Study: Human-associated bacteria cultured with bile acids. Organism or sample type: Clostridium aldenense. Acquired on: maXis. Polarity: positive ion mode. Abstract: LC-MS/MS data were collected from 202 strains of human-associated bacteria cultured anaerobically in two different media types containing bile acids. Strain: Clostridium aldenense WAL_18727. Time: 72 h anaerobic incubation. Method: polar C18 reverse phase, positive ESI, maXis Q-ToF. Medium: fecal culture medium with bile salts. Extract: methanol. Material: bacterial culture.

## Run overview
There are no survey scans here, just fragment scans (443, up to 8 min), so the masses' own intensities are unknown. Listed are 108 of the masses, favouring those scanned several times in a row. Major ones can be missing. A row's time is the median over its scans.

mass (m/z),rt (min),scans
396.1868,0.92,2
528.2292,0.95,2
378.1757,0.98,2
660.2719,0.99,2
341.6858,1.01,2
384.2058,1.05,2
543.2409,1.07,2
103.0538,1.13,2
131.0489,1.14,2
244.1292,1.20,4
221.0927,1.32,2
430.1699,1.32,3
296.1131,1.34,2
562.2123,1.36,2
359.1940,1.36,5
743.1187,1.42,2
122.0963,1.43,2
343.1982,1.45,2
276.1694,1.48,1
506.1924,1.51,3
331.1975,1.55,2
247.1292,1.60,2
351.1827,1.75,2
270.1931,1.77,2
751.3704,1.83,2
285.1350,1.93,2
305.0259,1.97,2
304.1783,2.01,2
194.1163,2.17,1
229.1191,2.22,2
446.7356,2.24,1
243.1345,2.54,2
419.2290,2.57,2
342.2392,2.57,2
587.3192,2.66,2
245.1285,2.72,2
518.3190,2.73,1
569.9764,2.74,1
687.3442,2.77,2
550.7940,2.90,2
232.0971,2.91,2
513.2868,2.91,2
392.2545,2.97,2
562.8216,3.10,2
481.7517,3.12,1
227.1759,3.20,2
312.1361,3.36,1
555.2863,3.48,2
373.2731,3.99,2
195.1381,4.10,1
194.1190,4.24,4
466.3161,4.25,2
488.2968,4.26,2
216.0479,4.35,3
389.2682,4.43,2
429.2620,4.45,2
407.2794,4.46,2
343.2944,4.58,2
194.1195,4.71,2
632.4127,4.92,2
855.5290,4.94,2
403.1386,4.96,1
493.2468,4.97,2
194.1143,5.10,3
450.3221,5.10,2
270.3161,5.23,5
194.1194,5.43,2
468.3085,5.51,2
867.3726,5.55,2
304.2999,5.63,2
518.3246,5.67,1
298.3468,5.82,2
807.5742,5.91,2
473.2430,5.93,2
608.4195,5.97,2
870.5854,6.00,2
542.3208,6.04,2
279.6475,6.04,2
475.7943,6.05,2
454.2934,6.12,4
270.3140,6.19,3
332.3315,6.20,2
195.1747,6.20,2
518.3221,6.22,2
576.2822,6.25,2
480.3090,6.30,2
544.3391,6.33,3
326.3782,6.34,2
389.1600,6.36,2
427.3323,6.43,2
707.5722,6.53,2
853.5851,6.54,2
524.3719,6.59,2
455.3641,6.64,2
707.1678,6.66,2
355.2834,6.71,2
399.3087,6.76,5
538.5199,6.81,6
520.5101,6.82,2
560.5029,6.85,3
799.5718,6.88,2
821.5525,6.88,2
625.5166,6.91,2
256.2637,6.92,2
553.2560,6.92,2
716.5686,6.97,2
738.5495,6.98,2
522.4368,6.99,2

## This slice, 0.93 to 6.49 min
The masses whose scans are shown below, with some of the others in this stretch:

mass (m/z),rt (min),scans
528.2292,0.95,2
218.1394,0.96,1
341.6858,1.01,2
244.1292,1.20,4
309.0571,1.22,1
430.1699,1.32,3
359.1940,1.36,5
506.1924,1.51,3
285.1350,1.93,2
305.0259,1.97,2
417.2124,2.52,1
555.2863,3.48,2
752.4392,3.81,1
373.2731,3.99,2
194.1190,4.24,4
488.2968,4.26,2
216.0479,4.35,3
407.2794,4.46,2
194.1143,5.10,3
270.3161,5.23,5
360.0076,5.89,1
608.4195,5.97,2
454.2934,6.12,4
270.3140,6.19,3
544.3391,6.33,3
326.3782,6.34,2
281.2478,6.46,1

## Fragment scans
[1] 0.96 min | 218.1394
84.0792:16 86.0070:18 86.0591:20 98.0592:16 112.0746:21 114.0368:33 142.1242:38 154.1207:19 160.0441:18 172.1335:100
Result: Composition C10H20NO4+; not identified further. Confidence 0.99. Class: Carboxylic acids and derivatives.
Fragment ions: 86.0591 C4H8NO+ loss of C6H12O3; 98.0592 C5H8NO+ loss of C5H12O3; 112.0746 C6H10NO+ loss of C4H10O3; 172.1335 C9H18NO2+ loss of CH2O2

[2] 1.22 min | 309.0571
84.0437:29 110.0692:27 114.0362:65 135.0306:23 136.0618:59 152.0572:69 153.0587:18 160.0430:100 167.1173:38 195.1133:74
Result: By mass alone: 84.0437 C4H6NO+. Commonly read as 84.0437 (glutamate or glutamine fragment), though other structures fit. Tentative formulas, best first: C10H17N2O5S2+ 0.10. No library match.

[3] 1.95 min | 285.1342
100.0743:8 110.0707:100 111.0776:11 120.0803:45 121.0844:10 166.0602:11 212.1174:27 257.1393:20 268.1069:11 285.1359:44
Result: Tentative composition C15H17N4O2+. Confidence 0.58.
Possible structures for C15H16N4O2 [M+H]+ (probability): 0.39 CYCLO(-HIS-PHE), O=C1NC(Cc2cnc[nH]2)C(=O)NC1Cc1ccccc1; 0.61 something else
Fragment ions: 110.0707 C5H8N3+ loss of C10H9NO2; 120.0803 C8H10N+ loss of C7H7N3O2; 166.0602 C7H8N3O2+ loss of C8H9N; 212.1174 C13H14N3+ loss of C2H3NO2; 257.1393 C14H17N4O+ loss of CO; 268.1069 C15H14N3O2+ loss of NH3; 285.1359 C15H17N4O2+ precursor

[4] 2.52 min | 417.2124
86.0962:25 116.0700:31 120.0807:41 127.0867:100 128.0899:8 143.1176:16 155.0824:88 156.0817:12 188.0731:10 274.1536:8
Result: C21H29N4O5+; most likely C21H28N4O5 as [M+H]+. No structure assigned. Confidence 0.94.
Possible structures for C21H28N4O5 [M+H]+ (probability): 0.18 NCC(=O)N1CCCC1C(=O)NC(Cc1ccccc1)C(=O)N1CCCC1C(=O)O (in silico); 0.82 something else
Fragment ions: 86.0962 C5H12N+; 116.0700 C5H10NO2+; 120.0807 C8H10N+; 127.0867 C6H11N2O+; 143.1176 C7H15N2O+; 155.0824 C7H11N2O2+; 274.1536 C15H20N3O2+ loss of C6H9NO3

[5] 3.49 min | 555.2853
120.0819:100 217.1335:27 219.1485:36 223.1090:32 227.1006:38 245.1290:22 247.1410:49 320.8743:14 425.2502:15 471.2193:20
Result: Formula: undetermined. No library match.

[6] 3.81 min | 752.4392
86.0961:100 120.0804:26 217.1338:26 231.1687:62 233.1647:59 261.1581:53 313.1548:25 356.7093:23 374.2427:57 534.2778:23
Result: By mass alone: 120.0804 C8H10N+, 86.0961 C5H12N+. Commonly read as 120.0804 (phenylalanine immonium), 86.0961 (leucine or isoleucine immonium), though other structures fit. Formula: undetermined. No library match.

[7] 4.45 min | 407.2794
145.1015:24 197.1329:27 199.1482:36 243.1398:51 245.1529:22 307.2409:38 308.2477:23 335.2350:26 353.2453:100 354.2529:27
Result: Composition C24H39O5+; not identified further. Confidence 1.00. Class: Steroids and steroid derivatives.
Possible structures for C24H38O5 [M+H]+ (probability): 0.26 3-alpha-7-beta-12-keto, CC(CCC(=O)O)C1CCC2C3C(O)CC4CC(O)CCC4(C)C3CC(=O)C12C; 0.05 CC(CCC(=O)O)C1CCC2C3C(=CC(O)C12C)C1(C)CCC(O)CC1CC3O; 0.05 7-Ketodeoxycholic acid, CC(CCC(=O)O)C1CCC2C3C(=O)CC4CC(O)CCC4(C)C3CC(O)C12C; 0.64 something else
Fragment ions: 145.1015 C11H13+; 197.1329 C15H17+; 199.1482 C15H19+; 245.1529 C16H21O2+ loss of C8H18O3; 307.2409 C23H31+; 308.2477 C23H32+•; 335.2350 C24H31O+; 353.2453 C24H33O2+ loss of 3 H2O; 354.2529 C24H34O2+•

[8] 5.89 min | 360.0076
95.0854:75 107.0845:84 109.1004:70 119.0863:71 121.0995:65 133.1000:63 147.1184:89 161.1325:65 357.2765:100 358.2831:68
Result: By mass alone: 119.0863 C9H11+, 109.1004 C8H13+, 107.0845 C8H11+, 95.0854 C7H11+. Formula: undetermined. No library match.

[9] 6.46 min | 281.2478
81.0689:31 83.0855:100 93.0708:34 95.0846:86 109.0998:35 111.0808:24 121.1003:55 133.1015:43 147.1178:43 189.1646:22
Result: Composition C18H33O2+; not identified further. Confidence 1.00.
Fragment ions: 81.0689 C6H9+; 83.0855 C6H11+ loss of C12H22O2; 95.0846 C7H11+ loss of C11H22O2; 111.0808 C7H11O+ loss of C11H22O; 121.1003 C9H13+ loss of C9H20O2; 133.1015 C10H13+

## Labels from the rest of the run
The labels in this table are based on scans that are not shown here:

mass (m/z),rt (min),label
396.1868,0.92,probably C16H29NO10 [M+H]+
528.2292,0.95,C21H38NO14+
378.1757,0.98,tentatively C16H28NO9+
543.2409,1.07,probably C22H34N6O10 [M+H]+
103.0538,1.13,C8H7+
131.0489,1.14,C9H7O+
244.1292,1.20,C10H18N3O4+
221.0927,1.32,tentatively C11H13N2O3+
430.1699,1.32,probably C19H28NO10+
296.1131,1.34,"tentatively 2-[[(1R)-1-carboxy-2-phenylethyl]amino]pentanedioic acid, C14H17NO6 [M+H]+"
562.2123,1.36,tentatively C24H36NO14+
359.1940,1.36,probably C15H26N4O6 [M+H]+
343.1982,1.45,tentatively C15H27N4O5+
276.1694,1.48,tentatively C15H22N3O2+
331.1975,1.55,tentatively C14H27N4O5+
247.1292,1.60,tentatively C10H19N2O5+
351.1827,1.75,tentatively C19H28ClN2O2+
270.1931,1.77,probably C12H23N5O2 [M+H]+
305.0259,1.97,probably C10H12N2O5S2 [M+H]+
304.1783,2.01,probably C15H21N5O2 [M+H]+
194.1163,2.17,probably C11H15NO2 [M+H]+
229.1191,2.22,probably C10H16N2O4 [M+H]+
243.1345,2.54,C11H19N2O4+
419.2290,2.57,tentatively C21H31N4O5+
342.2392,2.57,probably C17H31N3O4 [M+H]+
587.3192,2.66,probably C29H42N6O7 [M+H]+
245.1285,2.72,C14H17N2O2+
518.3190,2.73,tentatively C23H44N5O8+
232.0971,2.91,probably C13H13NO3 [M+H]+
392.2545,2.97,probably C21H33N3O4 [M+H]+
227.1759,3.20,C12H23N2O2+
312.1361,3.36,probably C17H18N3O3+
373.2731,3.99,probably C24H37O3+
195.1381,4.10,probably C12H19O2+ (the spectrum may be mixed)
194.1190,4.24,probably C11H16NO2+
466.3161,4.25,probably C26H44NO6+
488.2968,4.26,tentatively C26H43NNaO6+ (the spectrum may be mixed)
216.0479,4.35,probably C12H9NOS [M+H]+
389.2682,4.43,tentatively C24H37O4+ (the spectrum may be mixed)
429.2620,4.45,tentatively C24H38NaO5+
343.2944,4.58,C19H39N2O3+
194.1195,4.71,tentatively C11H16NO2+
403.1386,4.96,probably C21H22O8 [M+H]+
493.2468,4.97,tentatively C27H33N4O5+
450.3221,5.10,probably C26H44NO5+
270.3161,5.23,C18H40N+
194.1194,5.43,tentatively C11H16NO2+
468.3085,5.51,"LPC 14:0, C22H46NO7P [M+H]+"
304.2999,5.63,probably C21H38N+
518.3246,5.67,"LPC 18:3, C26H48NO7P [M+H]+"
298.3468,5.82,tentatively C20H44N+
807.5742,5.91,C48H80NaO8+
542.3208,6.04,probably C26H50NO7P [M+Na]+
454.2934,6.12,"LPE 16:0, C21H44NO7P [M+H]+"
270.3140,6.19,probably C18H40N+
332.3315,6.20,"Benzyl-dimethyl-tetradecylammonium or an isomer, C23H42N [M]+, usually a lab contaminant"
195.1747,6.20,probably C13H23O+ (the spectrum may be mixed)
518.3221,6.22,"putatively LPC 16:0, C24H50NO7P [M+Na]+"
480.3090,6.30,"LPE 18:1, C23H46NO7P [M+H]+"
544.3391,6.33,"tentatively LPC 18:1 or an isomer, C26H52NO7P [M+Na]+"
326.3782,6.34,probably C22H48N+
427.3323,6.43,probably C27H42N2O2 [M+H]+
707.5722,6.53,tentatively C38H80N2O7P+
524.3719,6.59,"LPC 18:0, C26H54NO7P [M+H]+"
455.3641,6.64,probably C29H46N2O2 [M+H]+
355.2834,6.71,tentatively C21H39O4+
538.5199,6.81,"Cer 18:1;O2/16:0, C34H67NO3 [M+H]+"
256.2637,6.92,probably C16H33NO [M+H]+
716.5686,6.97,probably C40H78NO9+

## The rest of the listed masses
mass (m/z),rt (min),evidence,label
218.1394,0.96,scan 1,C10H20NO4+
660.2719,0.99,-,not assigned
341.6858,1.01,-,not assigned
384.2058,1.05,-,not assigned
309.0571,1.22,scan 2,not assigned
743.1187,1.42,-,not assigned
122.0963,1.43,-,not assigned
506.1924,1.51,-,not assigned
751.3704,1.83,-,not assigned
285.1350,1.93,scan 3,tentatively C15H17N4O2+
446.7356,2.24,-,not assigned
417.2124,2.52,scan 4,probably C21H28N4O5 [M+H]+
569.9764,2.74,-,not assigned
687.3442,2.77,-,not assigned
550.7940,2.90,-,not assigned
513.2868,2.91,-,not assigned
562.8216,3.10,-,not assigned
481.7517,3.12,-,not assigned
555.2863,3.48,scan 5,not assigned
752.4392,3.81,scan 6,not assigned
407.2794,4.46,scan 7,C24H39O5+
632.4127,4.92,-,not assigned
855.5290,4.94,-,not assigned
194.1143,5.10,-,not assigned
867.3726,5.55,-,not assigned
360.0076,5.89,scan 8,not assigned
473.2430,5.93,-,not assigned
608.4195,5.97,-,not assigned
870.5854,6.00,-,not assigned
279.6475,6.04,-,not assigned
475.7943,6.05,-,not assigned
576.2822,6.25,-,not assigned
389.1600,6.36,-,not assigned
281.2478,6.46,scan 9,C18H33O2+
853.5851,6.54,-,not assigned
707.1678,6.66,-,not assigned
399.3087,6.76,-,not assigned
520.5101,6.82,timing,probably [M+H-H2O]+ of the molecule that gives 538.5199 (Cer 18:1;O2/16:0)
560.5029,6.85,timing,probably [M+Na]+ of the molecule that gives 538.5199 (Cer 18:1;O2/16:0)
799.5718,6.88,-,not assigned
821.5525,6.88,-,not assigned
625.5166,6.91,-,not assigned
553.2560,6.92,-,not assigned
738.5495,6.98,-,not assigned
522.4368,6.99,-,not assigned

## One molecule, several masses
- At 6.81 min, 3 masses probably come from one molecule, Cer 18:1;O2/16:0 (C34H67NO3): 538.5199 [M+H]+, 560.5029 [M+Na]+ and 520.5101 [M+H-H2O]+.